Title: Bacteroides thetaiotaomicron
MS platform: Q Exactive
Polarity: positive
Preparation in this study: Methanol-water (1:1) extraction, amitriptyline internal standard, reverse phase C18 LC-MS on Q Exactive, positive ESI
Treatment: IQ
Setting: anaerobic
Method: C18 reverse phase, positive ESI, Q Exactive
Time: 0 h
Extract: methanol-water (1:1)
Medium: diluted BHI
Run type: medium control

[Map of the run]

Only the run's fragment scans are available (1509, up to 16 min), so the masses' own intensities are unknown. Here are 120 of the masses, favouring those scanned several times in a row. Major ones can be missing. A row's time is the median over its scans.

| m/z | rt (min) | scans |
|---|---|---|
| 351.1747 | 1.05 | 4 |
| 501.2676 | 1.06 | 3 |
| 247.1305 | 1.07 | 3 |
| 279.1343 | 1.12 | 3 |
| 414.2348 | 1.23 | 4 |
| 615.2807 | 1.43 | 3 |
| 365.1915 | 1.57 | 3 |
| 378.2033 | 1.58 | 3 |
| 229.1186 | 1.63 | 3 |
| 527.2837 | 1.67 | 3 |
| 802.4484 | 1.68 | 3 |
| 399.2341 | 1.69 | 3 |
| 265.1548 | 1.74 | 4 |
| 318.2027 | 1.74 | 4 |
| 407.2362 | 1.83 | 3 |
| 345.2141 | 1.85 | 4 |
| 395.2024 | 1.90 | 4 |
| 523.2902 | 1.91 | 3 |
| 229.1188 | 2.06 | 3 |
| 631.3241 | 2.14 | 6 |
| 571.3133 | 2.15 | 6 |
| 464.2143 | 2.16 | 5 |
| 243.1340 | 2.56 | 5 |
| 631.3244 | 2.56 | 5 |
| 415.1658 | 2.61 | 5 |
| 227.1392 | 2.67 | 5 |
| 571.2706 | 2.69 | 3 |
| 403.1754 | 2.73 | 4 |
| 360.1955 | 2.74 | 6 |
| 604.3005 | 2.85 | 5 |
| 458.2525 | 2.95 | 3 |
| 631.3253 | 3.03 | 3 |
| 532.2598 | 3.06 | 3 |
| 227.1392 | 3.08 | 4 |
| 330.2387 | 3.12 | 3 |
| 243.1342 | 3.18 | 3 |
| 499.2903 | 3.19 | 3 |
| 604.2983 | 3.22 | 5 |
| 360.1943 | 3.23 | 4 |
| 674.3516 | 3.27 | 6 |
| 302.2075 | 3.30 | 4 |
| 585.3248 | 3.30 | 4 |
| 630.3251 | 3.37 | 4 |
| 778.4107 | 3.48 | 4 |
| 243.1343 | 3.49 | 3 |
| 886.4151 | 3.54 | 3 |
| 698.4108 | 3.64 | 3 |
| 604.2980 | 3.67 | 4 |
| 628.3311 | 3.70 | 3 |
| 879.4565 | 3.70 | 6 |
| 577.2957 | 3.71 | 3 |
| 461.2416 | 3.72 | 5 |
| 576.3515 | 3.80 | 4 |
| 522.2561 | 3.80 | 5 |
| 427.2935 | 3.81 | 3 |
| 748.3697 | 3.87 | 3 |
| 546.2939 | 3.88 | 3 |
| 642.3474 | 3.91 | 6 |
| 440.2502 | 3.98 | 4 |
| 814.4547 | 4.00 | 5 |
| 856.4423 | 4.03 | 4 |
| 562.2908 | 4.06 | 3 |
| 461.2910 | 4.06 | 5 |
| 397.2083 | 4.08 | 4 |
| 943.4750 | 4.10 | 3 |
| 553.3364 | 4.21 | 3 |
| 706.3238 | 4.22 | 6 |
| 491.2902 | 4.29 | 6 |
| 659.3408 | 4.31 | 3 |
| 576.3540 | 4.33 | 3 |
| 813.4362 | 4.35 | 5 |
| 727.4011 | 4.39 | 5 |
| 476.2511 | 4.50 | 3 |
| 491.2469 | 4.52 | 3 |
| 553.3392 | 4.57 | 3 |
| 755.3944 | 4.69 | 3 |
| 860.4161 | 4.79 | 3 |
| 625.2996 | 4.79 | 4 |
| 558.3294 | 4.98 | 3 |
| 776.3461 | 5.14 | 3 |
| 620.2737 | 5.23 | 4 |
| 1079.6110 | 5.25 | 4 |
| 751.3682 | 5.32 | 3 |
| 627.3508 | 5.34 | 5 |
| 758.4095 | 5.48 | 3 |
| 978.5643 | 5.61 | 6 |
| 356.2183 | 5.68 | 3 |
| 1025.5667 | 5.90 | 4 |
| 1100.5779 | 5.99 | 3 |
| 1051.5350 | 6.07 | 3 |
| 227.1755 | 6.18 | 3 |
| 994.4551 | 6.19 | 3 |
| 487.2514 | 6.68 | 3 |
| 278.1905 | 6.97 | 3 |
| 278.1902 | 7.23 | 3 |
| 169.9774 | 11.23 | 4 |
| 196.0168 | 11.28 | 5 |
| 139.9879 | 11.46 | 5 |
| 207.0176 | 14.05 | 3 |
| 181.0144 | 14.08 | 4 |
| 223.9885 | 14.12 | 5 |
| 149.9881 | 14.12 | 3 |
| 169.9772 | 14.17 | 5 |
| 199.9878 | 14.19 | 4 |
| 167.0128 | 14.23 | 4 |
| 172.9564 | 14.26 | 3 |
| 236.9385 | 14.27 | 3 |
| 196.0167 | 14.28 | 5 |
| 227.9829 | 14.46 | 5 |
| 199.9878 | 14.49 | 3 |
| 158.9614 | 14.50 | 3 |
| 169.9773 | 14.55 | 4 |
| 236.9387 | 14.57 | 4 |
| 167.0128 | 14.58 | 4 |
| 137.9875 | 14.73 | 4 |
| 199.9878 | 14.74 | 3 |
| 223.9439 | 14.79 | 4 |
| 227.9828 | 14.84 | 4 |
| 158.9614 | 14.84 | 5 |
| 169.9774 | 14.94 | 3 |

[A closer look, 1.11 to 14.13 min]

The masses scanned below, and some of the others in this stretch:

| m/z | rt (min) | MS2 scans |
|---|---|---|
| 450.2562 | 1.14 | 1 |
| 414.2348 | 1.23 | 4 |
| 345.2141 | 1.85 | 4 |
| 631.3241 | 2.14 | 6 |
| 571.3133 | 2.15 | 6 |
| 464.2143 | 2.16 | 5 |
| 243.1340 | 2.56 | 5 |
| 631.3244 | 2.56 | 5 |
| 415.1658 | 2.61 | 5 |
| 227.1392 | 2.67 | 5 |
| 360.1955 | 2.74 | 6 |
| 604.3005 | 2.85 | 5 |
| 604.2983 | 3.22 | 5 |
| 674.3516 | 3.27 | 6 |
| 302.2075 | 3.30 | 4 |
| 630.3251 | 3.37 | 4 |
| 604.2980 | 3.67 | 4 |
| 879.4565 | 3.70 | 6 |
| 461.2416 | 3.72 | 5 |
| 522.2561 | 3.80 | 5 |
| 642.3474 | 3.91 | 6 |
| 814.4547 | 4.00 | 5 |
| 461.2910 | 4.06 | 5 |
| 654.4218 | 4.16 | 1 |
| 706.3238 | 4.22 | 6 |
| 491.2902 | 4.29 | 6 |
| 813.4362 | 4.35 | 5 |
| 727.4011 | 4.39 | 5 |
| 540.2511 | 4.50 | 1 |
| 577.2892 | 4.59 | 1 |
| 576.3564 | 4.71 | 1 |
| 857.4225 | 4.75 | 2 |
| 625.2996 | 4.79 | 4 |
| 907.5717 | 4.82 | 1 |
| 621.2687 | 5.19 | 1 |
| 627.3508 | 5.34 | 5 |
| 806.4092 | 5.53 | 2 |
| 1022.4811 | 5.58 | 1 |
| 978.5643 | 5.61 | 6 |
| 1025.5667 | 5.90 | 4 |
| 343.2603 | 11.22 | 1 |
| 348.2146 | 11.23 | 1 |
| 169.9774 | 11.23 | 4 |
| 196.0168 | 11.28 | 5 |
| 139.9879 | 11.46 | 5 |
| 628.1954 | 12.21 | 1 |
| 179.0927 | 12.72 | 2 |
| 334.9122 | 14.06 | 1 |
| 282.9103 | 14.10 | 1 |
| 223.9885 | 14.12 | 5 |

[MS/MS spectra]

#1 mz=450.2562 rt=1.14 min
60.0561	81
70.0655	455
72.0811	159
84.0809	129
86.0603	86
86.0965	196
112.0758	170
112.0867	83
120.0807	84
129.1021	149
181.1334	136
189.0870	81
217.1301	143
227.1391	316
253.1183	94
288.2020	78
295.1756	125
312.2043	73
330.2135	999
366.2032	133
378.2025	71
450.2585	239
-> Fragments with one fitting formula: 129.1021 C6H13N2O+, 120.0807 C8H10N+, 112.0867 C5H10N3+, 112.0758 C6H10NO+, 86.0965 C5H12N+, 86.0603 C4H8NO+, 84.0809 C5H10N+, 72.0811 C4H10N+, 70.0655 C4H8N+. Candidate ion formulas, none certain: C18H36N5O8+, score 0.26. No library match.

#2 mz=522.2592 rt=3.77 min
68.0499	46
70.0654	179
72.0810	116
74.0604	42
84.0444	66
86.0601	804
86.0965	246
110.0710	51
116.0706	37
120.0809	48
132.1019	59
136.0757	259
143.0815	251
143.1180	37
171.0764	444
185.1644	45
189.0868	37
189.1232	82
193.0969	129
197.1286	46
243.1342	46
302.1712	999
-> Fragments with one fitting formula: 171.0764 C7H11N2O3+, 143.0815 C6H11N2O2+, 136.0757 C8H10NO+, 132.1019 C6H14NO2+, 110.0710 C5H8N3+, 86.0965 C5H12N+, 86.0601 C4H8NO+, 84.0444 C4H6NO+, 72.0810 C4H10N+, 70.0654 C4H8N+. No formula scored well. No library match.

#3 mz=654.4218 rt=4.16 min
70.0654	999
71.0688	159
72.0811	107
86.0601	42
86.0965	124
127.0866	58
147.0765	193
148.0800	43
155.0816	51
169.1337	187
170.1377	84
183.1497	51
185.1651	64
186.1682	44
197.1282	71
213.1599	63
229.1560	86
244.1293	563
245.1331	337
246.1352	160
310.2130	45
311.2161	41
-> Fragments with one fitting formula: 169.1337 C9H17N2O+, 155.0816 C7H11N2O2+, 147.0765 C5H11N2O3+, 127.0866 C6H11N2O+, 86.0965 C5H12N+, 72.0811 C4H10N+, 70.0654 C4H8N+. No formula scored well. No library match.

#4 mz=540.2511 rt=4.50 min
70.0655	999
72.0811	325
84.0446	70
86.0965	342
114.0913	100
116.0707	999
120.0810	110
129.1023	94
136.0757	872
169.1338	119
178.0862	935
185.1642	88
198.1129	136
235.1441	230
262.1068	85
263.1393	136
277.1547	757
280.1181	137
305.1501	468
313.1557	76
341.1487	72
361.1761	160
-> Fragments with one fitting formula: 169.1338 C9H17N2O+, 136.0757 C8H10NO+, 129.1023 C6H13N2O+, 120.0810 C8H10N+, 116.0707 C5H10NO2+, 114.0913 C6H12NO+, 86.0965 C5H12N+, 84.0446 C4H6NO+, 72.0811 C4H10N+, 70.0655 C4H8N+. Candidate ion formulas, none certain: C20H38N5O12+, score 0.15. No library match.

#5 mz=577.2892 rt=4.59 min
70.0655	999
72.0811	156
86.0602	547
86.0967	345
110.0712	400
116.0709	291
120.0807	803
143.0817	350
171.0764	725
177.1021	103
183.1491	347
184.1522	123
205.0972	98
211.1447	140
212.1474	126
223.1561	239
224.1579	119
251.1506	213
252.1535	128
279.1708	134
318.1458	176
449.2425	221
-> Fragments with one fitting formula: 171.0764 C7H11N2O3+, 143.0817 C6H11N2O2+, 120.0807 C8H10N+, 116.0709 C5H10NO2+, 110.0712 C5H8N3+, 86.0967 C5H12N+, 86.0602 C4H8NO+, 72.0811 C4H10N+, 70.0655 C4H8N+. No formula scored well. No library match.

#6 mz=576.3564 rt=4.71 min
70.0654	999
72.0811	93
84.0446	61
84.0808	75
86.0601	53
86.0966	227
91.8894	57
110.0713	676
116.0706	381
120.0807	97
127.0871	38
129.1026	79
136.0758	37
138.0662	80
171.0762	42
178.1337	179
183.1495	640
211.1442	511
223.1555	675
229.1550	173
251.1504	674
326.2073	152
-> Fragments with one fitting formula: 138.0662 C6H8N3O+, 129.1026 C6H13N2O+, 120.0807 C8H10N+, 116.0706 C5H10NO2+, 110.0713 C5H8N3+, 86.0966 C5H12N+, 86.0601 C4H8NO+, 84.0808 C5H10N+, 84.0446 C4H6NO+, 72.0811 C4H10N+, 70.0654 C4H8N+. No formula scored well. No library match.

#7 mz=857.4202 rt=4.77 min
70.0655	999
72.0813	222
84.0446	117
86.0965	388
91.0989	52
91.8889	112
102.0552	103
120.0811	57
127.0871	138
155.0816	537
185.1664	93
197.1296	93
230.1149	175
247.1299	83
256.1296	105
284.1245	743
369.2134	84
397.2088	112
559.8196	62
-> Fragments with one fitting formula: 155.0816 C7H11N2O2+, 127.0871 C6H11N2O+, 120.0811 C8H10N+, 102.0552 C4H8NO2+, 86.0965 C5H12N+, 84.0446 C4H6NO+, 72.0813 C4H10N+, 70.0655 C4H8N+. No formula scored well. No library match.

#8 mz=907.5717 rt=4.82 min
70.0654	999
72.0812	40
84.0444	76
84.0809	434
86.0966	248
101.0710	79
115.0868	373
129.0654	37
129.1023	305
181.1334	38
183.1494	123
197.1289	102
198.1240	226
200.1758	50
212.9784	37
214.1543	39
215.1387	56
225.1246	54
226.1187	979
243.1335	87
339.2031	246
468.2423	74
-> Fragments with one fitting formula: 129.1023 C6H13N2O+, 115.0868 C5H11N2O+, 101.0710 C4H9N2O+, 86.0966 C5H12N+, 84.0809 C5H10N+, 84.0444 C4H6NO+, 70.0654 C4H8N+. No formula scored well. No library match.

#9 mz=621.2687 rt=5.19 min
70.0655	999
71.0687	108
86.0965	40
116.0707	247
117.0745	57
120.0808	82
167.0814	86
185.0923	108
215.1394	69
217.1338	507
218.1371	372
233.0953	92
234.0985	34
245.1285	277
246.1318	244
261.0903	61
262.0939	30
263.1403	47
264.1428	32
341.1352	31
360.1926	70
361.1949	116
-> Fragments with one fitting formula: 167.0814 C8H11N2O2+, 120.0808 C8H10N+, 116.0707 C5H10NO2+, 70.0655 C4H8N+. No formula scored well. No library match.

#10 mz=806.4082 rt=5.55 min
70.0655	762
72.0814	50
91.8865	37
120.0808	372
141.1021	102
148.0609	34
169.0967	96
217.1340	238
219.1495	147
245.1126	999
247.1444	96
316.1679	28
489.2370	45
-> Likely CC(NC(=O)C(NC(=O)C(N)Cc1ccccc1)C(C)C)C(=O)N1CCCC1C(=O)NC(Cc1ccccc1)C(=O)N1CCCC1C(=O)NC(CCC(=O)O)C(=O)O or a close isomer (C41H55N7O10, [M+H]+). Likely class: Carboxylic acids and derivatives.
Peak formulas, by exact mass: 247.1444 C14H19N2O2+ | 245.1126 C10H17N2O5+ | 219.1495 C13H19N2O+ | 217.1340 C13H17N2O+ | 169.0967 C8H13N2O2+ | 141.1021 C7H13N2O+ | 120.0808 C8H10N+ | 72.0814 C4H10N+ | 70.0655 C4H8N+

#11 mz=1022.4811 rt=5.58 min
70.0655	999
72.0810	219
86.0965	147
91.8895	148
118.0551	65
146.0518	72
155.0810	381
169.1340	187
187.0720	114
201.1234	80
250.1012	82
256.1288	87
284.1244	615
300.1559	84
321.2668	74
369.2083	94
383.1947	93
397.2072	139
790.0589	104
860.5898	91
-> Fragments with one fitting formula: 169.1340 C9H17N2O+, 86.0965 C5H12N+, 72.0810 C4H10N+, 70.0655 C4H8N+. No formula scored well. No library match.

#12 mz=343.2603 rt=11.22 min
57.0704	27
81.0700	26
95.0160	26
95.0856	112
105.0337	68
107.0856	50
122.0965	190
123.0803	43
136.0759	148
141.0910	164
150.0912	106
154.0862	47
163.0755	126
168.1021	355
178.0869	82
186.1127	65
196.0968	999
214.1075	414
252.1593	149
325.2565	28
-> C18H35N2O4+; most likely C18H31NO4 as [M+NH4]+. No structure assigned.
Peak formulas, by exact mass: 214.1075 C10H16NO4+ | 186.1127 C9H16NO3+ | 178.0869 C10H12NO2+ | 168.1021 C9H14NO2+ | 163.0755 C10H11O2+ | 154.0862 C8H12NO2+ | 150.0912 C9H12NO+ | 141.0910 C8H13O2+ | 136.0759 C8H10NO+ | 123.0803 C8H11O+ | 122.0965 C8H12N+ | 107.0856 C8H11+ | 105.0337 C7H5O+ | 95.0856 C7H11+

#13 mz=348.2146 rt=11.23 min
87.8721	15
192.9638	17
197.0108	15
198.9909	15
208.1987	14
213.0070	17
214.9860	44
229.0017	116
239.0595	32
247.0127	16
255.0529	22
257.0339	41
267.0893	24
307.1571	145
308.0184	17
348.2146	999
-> Elutes with scan 12, and together they fit one molecule, C18H31NO4, as [M+NH4]+ there and [M+Na]+ here. The ion is then C18H31NNaO4+.

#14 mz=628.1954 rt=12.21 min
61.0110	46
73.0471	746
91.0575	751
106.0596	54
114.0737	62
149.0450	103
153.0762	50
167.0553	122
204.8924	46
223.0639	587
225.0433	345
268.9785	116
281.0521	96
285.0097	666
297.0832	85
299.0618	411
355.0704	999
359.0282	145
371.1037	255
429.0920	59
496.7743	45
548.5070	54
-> Reads as siloxane background ion.

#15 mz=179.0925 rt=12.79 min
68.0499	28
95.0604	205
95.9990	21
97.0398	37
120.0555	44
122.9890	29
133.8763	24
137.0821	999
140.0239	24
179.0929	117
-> C8H11N4O+; most likely C8H10N4O as [M+H]+. No structure assigned.
Peak formulas, by exact mass: 179.0929 precursor | 137.0821 C6H9N4+ (loss of C2H2O) | 120.0555 C6H6N3+ (loss of C2H5NO) | 95.0604 C5H7N2+ (loss of C3H4N2O)

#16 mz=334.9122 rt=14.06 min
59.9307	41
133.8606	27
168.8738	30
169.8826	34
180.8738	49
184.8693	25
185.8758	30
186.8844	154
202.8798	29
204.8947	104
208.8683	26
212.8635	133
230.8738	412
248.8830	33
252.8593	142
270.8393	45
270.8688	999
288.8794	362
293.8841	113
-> Reads as inorganic or metal-containing ion.

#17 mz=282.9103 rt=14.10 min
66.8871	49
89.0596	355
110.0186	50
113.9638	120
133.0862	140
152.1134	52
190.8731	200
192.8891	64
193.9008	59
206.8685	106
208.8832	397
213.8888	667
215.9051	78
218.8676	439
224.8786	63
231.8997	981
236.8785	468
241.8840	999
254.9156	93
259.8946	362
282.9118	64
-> Reads as inorganic or metal-containing ion.

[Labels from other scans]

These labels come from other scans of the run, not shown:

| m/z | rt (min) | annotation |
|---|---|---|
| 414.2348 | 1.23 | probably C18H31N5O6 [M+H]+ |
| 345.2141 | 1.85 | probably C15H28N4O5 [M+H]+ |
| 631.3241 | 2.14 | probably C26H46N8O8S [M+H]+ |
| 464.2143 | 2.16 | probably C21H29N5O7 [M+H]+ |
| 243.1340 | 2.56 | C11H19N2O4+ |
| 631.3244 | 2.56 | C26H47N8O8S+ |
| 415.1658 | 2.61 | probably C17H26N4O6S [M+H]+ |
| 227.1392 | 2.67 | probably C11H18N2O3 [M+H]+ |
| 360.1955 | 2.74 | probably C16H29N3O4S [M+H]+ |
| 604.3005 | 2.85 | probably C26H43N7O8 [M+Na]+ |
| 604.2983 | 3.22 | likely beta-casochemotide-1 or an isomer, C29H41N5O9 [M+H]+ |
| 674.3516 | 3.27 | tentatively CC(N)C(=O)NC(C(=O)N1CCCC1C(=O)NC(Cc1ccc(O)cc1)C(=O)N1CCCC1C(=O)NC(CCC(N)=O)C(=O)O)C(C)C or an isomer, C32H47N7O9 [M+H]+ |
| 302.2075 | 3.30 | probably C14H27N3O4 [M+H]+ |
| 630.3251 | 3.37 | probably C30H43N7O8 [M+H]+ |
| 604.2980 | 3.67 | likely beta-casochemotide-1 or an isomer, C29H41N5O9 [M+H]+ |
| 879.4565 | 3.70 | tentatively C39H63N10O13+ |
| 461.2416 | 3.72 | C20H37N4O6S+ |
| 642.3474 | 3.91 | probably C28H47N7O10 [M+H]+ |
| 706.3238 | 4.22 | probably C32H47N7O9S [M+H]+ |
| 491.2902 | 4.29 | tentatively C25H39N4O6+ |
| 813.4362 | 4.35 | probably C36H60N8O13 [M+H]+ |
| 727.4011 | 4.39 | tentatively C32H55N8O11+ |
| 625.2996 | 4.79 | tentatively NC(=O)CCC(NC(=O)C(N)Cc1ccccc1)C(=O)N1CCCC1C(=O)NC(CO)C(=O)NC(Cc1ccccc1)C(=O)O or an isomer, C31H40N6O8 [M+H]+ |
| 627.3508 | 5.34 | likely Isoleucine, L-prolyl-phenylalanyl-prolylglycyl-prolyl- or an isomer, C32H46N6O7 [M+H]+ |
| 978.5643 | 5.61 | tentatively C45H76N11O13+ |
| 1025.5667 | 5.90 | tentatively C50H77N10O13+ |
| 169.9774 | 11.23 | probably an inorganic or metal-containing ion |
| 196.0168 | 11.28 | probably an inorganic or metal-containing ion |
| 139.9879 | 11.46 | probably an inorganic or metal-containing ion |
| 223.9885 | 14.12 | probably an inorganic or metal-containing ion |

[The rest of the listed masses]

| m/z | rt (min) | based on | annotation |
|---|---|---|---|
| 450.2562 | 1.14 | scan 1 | unassigned |
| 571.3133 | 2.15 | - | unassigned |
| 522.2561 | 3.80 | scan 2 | unassigned |
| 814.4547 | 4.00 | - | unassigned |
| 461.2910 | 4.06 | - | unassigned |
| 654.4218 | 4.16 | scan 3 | unassigned |
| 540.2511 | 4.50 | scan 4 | unassigned |
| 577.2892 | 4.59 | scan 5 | unassigned |
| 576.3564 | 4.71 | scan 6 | unassigned |
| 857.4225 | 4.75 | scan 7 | unassigned |
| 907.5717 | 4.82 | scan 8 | unassigned |
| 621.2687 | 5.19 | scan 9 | unassigned |
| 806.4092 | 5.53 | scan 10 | likely CC(NC(=O)C(NC(=O)C(N)Cc1ccccc1)C(C)C)C(=O)N1CCCC1C(=O)NC(Cc1ccccc1)C(=O)N1CCCC1C(=O)NC(CCC(=O)O)C(=O)O or an isomer, C41H55N7O10 [M+H]+ |
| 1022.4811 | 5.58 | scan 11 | unassigned |
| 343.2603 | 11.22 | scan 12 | probably C18H31NO4 [M+NH4]+ |
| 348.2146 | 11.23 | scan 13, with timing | probably [M+Na]+ of the molecule that gives 343.2603 (C18H31NO4) |
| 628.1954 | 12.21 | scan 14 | probably a siloxane background ion |
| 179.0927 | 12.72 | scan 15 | probably C8H10N4O [M+H]+ |
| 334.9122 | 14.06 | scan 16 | probably an inorganic or metal-containing ion |
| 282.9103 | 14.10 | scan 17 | probably an inorganic or metal-containing ion |

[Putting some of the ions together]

- At 11.22 min, 2 masses probably come from one molecule, C18H31NO4: 343.2603 [M+NH4]+ and 348.2146 [M+Na]+.